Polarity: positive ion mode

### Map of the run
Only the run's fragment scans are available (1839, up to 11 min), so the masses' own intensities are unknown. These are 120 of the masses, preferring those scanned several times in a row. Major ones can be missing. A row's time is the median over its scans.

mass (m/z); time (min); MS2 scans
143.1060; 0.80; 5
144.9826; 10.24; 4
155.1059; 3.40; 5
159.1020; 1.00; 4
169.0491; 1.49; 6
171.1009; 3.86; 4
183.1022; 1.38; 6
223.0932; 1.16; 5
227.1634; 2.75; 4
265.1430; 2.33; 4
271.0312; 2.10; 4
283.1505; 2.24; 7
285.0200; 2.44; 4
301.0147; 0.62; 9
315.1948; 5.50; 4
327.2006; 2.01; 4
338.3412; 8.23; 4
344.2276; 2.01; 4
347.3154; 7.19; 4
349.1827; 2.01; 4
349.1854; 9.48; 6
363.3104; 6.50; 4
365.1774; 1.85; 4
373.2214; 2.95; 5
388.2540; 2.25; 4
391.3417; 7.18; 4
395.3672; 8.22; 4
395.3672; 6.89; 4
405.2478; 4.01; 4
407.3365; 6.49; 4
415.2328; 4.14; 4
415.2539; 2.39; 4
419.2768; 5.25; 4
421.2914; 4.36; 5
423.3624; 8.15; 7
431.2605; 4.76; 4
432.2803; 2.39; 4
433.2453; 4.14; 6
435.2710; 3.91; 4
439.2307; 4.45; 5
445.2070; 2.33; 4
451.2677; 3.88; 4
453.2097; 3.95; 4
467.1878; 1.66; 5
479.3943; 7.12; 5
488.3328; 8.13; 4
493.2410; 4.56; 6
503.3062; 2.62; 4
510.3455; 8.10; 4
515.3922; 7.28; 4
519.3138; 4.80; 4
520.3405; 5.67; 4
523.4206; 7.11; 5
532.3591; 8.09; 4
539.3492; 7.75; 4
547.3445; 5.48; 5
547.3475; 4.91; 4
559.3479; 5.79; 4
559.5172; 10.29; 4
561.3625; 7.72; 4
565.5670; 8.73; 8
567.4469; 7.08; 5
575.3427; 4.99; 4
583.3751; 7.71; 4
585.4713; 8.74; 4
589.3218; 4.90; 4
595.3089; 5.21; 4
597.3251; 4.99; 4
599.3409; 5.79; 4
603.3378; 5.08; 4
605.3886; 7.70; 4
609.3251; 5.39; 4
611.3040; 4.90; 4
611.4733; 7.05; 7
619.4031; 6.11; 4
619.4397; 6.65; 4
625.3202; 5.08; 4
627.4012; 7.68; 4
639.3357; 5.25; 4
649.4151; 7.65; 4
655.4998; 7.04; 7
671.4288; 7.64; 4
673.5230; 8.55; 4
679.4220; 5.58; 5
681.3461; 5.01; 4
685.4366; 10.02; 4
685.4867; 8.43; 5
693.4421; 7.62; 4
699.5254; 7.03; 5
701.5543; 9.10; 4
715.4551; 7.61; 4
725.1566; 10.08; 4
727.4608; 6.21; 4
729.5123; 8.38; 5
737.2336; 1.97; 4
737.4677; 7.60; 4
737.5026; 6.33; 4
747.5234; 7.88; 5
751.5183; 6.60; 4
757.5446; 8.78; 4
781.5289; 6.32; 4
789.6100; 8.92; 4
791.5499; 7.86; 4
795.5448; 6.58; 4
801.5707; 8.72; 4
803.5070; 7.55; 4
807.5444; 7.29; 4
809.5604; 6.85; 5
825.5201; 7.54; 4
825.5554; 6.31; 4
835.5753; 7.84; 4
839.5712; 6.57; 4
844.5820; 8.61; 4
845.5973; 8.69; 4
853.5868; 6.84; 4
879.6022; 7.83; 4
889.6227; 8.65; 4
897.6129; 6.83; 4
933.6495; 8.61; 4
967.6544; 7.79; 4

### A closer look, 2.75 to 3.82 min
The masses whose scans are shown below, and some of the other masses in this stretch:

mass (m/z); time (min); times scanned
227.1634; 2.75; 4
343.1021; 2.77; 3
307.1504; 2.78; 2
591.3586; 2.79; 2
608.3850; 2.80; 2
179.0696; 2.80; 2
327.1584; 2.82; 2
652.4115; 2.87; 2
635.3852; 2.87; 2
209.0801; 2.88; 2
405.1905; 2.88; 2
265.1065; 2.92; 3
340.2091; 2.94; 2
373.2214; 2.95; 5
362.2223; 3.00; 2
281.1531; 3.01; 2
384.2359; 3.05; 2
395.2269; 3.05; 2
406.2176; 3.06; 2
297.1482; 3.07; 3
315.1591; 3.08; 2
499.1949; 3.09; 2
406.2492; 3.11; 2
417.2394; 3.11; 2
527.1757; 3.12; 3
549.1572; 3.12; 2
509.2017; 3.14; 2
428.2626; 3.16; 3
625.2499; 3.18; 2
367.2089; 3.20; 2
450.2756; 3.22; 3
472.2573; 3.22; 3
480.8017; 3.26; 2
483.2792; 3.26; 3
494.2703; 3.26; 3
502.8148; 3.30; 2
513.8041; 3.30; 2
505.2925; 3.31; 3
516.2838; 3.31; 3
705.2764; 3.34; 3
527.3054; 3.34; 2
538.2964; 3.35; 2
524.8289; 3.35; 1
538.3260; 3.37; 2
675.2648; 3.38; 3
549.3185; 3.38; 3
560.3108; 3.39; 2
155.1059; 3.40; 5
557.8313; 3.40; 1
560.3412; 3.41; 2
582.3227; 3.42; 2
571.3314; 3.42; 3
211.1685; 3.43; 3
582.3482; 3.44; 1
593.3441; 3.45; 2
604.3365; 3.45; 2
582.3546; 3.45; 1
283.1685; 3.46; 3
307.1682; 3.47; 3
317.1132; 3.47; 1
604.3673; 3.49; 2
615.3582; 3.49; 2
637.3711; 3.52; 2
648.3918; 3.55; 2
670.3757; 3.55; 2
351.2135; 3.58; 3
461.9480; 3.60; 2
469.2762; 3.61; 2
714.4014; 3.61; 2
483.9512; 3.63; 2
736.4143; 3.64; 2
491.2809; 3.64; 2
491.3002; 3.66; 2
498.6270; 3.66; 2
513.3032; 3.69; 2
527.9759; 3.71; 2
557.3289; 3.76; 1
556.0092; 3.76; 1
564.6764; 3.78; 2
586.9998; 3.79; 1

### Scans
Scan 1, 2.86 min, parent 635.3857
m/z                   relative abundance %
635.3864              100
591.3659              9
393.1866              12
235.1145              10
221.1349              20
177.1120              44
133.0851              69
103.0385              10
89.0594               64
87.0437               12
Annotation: By mass alone: 103.0385 C4H7O3+, 89.0594 C4H9O2+, 87.0437 C4H7O2+.

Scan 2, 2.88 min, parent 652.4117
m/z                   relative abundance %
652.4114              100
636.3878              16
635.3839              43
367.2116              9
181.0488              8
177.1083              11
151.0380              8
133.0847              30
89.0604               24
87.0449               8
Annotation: Likely HO-PEG14-OH, OCCOCCOCCOCCOCCOCCOCCOCCOCCOCCOCCOCCOCCOCCO (C28H58O15, [M+NH4]+). Class: Organooxygen compounds.
Possible structures for C28H58O15 [M+NH4]+ (probability):
- HO-PEG14-OH, OCCOCCOCCOCCOCCOCCOCCOCCOCCOCCOCCOCCOCCOCCO, p=73%
- not listed, p=27%
Fragment ions:
- 133.0847 = C6H13O3+ from *CCOCCOCCO
- 151.0380 = C8H7O3+
- 181.0488 = C9H9O4+
- 635.3839 = C28H59O15+ (NH3 lost)
- 652.4114 = C28H62NO15+ (precursor)

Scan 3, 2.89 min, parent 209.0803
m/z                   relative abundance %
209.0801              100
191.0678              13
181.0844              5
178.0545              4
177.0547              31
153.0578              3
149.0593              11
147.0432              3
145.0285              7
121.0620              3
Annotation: C11H13O4+; most likely C11H12O4 as [M+H]+. No structure assigned. This scan alone may not settle the call.
Possible structures for C11H12O4 [M+H]+ (probability):
- Sinapaldehyde, COc1cc(C=CC=O)cc(OC)c1O, p=13%
- not listed, p=87%
Fragment ions:
- 145.0285 = C9H5O2+
- 147.0432 = C9H7O2+ (C2H6O2 lost)
- 149.0593 = C9H9O2+ (C2H4O2 lost)
- 177.0547 = C10H9O3+ (CH4O lost)
- 181.0844 = C10H13O3+ (CO lost)
- 209.0801 = C11H13O4+ (precursor)

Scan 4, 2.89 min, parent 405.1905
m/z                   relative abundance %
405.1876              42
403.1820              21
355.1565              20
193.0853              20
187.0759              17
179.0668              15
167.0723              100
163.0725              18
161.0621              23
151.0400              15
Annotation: The ion is C22H29O7+. This scan alone may not settle the call. Much of the strong signal is not assigned to this ion.

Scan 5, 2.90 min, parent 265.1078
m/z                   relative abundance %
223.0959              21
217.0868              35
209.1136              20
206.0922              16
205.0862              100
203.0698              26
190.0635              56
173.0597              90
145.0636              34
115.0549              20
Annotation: The ion is C14H17O5+. This scan alone may not settle the call.

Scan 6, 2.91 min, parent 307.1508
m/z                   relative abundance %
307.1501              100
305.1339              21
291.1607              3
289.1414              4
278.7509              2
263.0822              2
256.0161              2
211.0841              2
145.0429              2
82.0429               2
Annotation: Ion formula probably C15H24NaO5+. This scan alone may not settle the call.

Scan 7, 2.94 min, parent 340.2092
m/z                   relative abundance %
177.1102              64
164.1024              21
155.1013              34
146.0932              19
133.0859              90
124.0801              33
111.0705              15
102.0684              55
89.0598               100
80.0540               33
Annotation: By mass alone: 133.0859 C6H13O3+, 89.0598 C4H9O2+.

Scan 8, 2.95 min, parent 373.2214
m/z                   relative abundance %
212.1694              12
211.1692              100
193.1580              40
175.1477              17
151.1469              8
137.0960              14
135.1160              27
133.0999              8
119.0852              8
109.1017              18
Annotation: Tentatively CC1=C(CCC(C)OC2OC(CO)C(O)C(O)C2O)C(C)(C)CC(=O)C1 or a related isomer (C19H32O7, [M+H]+). Class: Fatty Acyls.
Fragment ions:
- 109.1017 = C8H13+
- 119.0852 = C9H11+
- 133.0999 = C10H13+
- 135.1160 = C10H15+
- 137.0960 = C9H13O+
- 151.1469 = C11H19+
- 175.1477 = C13H19+
- 193.1580 = C13H21O+
- 211.1692 = C13H23O2+

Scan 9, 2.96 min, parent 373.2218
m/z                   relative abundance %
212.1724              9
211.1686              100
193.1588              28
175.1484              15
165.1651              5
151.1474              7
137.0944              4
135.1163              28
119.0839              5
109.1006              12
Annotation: Tentatively CC1=C(CCC(C)OC2OC(CO)C(O)C(O)C2O)C(C)(C)CC(=O)C1 or a related isomer (C19H32O7, [M+H]+). Class: Fatty Acyls.
Fragment ions:
- 109.1006 = C8H13+
- 135.1163 = C10H15+
- 151.1474 = C11H19+
- 175.1484 = C13H19+
- 193.1588 = C13H21O+
- 211.1686 = C13H23O2+

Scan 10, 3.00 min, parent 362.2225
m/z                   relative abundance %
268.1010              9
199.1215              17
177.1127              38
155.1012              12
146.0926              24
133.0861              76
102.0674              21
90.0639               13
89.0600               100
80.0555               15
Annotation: By mass alone: 133.0861 C6H13O3+, 89.0600 C4H9O2+.

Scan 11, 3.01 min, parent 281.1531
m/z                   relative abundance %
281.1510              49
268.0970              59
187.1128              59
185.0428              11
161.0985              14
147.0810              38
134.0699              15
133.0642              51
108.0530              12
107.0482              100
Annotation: Ion formula probably C19H21O2+. This scan alone may not settle the call.

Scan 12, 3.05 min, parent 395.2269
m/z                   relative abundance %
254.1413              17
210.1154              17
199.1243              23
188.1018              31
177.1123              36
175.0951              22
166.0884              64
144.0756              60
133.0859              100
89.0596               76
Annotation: By mass alone: 144.0756 C5H10N3O2+, 133.0859 C6H13O3+, 89.0596 C4H9O2+.

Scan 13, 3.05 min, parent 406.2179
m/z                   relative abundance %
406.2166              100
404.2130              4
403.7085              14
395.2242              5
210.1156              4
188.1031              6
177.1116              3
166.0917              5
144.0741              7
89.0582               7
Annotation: Probably not a sample metabolite as such: magnesium adduct ion, MgC16H35N4O4Cl+.

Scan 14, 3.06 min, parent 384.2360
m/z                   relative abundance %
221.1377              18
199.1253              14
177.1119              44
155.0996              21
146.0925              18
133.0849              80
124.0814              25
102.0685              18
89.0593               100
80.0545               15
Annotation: Ion formula probably C20H34NO6+. This scan alone may not settle the call.
Fragment ions:
- 89.0593 = C4H9O2+
- 133.0849 = C6H13O3+
- 177.1119 = C8H17O4+
- 221.1377 = C10H21O5+

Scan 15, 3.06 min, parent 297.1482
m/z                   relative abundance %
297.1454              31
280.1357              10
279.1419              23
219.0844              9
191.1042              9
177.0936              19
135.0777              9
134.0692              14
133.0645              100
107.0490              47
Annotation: C19H21O3+; most likely C19H20O3 as [M+H]+. No structure assigned.
Fragment ions:
- 107.0490 = C7H7O+
- 133.0645 = C9H9O+
- 297.1454 = C19H21O3+ (precursor)

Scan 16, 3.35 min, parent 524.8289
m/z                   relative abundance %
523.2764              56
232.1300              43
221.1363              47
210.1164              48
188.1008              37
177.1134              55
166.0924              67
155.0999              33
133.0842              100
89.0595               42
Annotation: By mass alone: 89.0595 C4H9O2+.

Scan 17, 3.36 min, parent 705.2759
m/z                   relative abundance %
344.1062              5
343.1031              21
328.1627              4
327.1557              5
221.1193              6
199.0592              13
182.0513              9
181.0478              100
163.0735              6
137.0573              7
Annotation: Ion formula probably C35H45O15+. This scan alone may not settle the call.

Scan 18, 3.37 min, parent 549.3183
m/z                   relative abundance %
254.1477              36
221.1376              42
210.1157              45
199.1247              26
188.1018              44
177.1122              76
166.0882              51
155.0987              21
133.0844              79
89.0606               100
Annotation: No annotation.

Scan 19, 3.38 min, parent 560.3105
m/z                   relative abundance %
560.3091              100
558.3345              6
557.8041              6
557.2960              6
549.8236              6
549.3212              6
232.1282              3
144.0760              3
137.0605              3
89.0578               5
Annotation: By mass alone: 144.0760 C5H10N3O2+.

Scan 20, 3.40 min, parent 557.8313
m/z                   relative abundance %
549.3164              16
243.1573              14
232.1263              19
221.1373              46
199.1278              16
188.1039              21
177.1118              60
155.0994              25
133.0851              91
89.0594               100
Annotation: By mass alone: 89.0594 C4H9O2+.

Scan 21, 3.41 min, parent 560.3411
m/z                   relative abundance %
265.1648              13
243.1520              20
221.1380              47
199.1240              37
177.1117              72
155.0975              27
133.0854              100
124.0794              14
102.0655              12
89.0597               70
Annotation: Ion formula probably C28H50NO10+. This scan alone may not settle the call.
Fragment ions:
- 89.0597 = C4H9O2+
- 133.0854 = C6H13O3+
- 177.1117 = C8H17O4+
- 221.1380 = C10H21O5+
- 265.1648 = C12H25O6+

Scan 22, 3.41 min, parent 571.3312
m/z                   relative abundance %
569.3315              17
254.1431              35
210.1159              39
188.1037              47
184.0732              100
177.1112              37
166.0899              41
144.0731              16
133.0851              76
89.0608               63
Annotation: No annotation.

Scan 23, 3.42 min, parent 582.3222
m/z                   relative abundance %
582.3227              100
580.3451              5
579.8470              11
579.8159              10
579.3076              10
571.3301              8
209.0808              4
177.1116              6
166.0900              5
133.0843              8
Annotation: Ion formula probably C28H49NNaO10+. Another ion of the same compound would help confirm this.

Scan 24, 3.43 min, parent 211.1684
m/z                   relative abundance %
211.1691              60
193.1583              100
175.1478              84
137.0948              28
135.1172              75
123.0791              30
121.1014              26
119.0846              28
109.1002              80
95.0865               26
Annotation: C13H23O2+; most likely C13H22O2 as [M+H]+. No structure assigned.
Fragment ions:
- 109.1002 = C8H13+
- 121.1014 = C9H13+ (C4H10O2 lost)
- 123.0791 = C8H11O+ (C5H12O lost)
- 135.1172 = C10H15+ (C3H8O2 lost)
- 137.0948 = C9H13O+ (C4H10O lost)
- 175.1478 = C13H19+ (2 H2O lost)
- 193.1583 = C13H21O+ (H2O lost)
- 211.1691 = C13H23O2+ (precursor)

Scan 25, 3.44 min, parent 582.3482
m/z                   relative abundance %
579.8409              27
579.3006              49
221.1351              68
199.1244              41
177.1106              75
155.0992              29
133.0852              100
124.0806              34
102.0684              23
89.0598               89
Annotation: Ion formula probably C27H52NO12+. This scan alone may not settle the call.

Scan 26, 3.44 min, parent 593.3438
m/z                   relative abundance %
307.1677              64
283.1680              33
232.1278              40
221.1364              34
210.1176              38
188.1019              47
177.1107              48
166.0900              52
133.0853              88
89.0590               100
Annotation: By mass alone: 133.0853 C6H13O3+, 89.0590 C4H9O2+.

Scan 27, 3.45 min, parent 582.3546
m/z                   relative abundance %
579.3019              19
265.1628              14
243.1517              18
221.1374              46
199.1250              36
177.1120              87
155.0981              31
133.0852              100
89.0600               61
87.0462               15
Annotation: By mass alone: 89.0600 C4H9O2+.

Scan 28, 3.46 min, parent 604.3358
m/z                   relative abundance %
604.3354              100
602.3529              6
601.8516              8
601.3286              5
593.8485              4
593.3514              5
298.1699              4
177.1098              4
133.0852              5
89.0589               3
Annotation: By mass alone: 133.0852 C6H13O3+, 89.0589 C4H9O2+.

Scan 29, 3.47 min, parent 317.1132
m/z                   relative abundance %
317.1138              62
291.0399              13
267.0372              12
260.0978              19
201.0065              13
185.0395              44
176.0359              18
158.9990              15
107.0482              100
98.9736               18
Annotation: No confident match or formula.

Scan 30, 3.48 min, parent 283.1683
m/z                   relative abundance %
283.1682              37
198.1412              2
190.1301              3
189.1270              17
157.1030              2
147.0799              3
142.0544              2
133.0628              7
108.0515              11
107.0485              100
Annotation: Ion formula probably C19H23O2+. This scan alone may not settle the call.
Fragment ions:
- 107.0485 = C7H7O+
- 189.1270 = C13H17O+ (C6H6O lost)
- 283.1682 = C19H23O2+ (precursor)

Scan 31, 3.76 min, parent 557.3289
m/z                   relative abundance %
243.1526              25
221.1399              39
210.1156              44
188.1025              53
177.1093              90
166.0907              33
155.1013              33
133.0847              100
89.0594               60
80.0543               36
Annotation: By mass alone: 89.0594 C4H9O2+.

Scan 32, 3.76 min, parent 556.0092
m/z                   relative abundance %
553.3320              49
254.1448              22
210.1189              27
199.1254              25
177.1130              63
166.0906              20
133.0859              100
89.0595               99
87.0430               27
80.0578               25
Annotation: By mass alone: 133.0859 C6H13O3+, 89.0595 C4H9O2+, 87.0430 C4H7O2+.

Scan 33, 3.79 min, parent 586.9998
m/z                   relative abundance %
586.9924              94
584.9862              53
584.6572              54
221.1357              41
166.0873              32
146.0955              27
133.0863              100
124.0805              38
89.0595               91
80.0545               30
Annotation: By mass alone: 146.0955 C10H12N+, 89.0595 C4H9O2+.

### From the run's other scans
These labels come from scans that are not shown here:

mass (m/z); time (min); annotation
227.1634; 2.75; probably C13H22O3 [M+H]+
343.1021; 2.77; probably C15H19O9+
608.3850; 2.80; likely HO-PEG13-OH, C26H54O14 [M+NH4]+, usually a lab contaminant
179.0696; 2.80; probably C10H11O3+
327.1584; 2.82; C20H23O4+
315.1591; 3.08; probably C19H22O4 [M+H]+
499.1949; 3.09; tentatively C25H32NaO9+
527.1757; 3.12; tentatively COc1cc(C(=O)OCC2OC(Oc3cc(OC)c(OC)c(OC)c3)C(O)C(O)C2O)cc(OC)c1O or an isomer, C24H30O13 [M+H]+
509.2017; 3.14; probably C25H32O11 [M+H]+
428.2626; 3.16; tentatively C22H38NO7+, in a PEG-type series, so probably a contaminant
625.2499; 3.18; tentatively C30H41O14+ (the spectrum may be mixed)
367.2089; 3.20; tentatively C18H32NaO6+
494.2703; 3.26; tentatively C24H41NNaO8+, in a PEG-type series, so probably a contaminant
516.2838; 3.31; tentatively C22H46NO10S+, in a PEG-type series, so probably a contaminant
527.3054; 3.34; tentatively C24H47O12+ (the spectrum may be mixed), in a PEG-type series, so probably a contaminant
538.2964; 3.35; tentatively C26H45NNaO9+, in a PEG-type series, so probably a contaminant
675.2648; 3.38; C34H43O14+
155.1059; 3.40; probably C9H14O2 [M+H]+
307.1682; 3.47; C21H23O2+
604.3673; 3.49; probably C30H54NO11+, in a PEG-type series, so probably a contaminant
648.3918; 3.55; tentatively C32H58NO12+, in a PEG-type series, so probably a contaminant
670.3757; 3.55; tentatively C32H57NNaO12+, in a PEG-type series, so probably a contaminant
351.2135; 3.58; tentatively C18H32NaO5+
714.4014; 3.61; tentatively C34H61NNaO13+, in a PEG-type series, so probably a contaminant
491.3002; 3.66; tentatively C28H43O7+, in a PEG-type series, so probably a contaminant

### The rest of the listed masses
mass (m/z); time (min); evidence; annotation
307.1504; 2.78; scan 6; tentatively C15H24NaO5+
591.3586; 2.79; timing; probably [M+H]+ of the molecule that gives 608.3850 (likely HO-PEG13-OH), usually a lab contaminant
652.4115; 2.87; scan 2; likely HO-PEG14-OH, C28H58O15 [M+NH4]+, usually a lab contaminant
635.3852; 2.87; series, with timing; probably [M+H]+ of the molecule that gives 652.4115 (likely HO-PEG14-OH), usually a lab contaminant
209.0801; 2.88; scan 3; probably C11H12O4 [M+H]+
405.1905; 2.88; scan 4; probably C22H29O7+ (the spectrum may be mixed)
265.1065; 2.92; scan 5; probably C14H17O5+
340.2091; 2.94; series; likely an ethoxylated polymer, in a series 44.026 Da apart in neutral mass
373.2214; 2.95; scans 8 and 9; tentatively CC1=C(CCC(C)OC2OC(CO)C(O)C(O)C2O)C(C)(C)CC(=O)C1 or an isomer, C19H32O7 [M+H]+
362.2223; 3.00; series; likely an ethoxylated polymer, in a series 44.026 Da apart in neutral mass
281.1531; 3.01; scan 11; tentatively C19H21O2+
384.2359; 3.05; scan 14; tentatively C20H34NO6+, in a PEG-type series, so probably a contaminant
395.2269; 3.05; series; likely an ethoxylated polymer, in a series 44.026 Da apart in neutral mass
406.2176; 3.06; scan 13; probably a magnesium adduct ion, in a PEG-type series, so probably a contaminant
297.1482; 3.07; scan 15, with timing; probably [M+H-H2O]+ of the molecule that gives 315.1591 (C19H22O4)
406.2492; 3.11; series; likely an ethoxylated polymer, in a series 44.026 Da apart in neutral mass
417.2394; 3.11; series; likely an ethoxylated polymer, in a series 44.026 Da apart in neutral mass
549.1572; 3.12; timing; probably [M+Na]+ of the molecule that gives 527.1757 (C24H30O13)
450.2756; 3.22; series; likely an ethoxylated polymer, in a series 44.026 Da apart in neutral mass
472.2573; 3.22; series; likely an ethoxylated polymer, in a series 44.026 Da apart in neutral mass
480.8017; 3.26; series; likely an ethoxylated polymer, in a series 44.026 Da apart in neutral mass
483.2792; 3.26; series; likely an ethoxylated polymer, in a series 44.026 Da apart in neutral mass
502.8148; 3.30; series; likely an ethoxylated polymer, in a series 44.026 Da apart in neutral mass
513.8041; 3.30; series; likely an ethoxylated polymer, in a series 44.026 Da apart in neutral mass
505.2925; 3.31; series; likely an ethoxylated polymer, in a series 44.026 Da apart in neutral mass
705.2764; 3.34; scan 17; tentatively C35H45O15+
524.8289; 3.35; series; likely an ethoxylated polymer, in a series 44.026 Da apart in neutral mass
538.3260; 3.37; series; likely an ethoxylated polymer, in a series 44.026 Da apart in neutral mass
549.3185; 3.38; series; likely an ethoxylated polymer, in a series 44.026 Da apart in neutral mass
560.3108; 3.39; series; likely an ethoxylated polymer, in a series 44.026 Da apart in neutral mass
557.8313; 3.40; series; likely an ethoxylated polymer, in a series 44.026 Da apart in neutral mass
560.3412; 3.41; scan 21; tentatively C28H50NO10+, in a PEG-type series, so probably a contaminant
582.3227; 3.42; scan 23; tentatively C28H49NNaO10+, in a PEG-type series, so probably a contaminant
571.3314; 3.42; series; likely an ethoxylated polymer, in a series 44.026 Da apart in neutral mass
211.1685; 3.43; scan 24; probably C13H22O2 [M+H]+
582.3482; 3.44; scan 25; tentatively C27H52NO12+
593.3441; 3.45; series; likely an ethoxylated polymer, in a series 44.026 Da apart in neutral mass
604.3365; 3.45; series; likely an ethoxylated polymer, in a series 44.026 Da apart in neutral mass
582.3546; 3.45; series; likely an ethoxylated polymer, in a series 44.026 Da apart in neutral mass
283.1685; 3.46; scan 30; tentatively C19H23O2+
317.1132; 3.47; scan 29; not assigned
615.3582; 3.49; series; likely an ethoxylated polymer, in a series 44.026 Da apart in neutral mass
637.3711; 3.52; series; likely an ethoxylated polymer, in a series 44.026 Da apart in neutral mass
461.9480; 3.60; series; likely an ethoxylated polymer, in a series 44.026 Da apart in neutral mass
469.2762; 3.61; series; likely an ethoxylated polymer, in a series 44.026 Da apart in neutral mass
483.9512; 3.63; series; likely an ethoxylated polymer, in a series 44.026 Da apart in neutral mass
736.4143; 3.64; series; likely an ethoxylated polymer, in a series 44.026 Da apart in neutral mass
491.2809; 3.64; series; likely an ethoxylated polymer, in a series 44.026 Da apart in neutral mass
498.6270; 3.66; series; likely an ethoxylated polymer, in a series 44.026 Da apart in neutral mass
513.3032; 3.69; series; likely an ethoxylated polymer, in a series 44.026 Da apart in neutral mass
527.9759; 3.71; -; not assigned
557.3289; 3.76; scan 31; not assigned
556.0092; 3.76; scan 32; not assigned
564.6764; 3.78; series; likely an ethoxylated polymer, in a series 44.026 Da apart in neutral mass
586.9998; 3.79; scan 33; not assigned

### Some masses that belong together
- At 2.80 min, 2 masses probably come from one molecule, likely HO-PEG13-OH (C26H54O14), usually a lab contaminant: 608.3850 [M+NH4]+ and 591.3586 [M+H]+.
- At 2.87 min, 2 masses probably come from one molecule, likely HO-PEG14-OH (C28H58O15), usually a lab contaminant: 652.4115 [M+NH4]+ and 635.3852 [M+H]+.
- At 3.08 min, 2 masses probably come from one molecule, C19H22O4: 315.1591 [M+H]+ and 297.1482 [M+H-H2O]+.
- At 3.12 min, 2 masses probably come from one molecule, tentatively COc1cc(C(=O)OCC2OC(Oc3cc(OC)c(OC)c(OC)c3)C(O)C(O)C2O)cc(OC)c1O or an isomer (C24H30O13): 527.1757 [M+H]+ and 549.1572 [M+Na]+.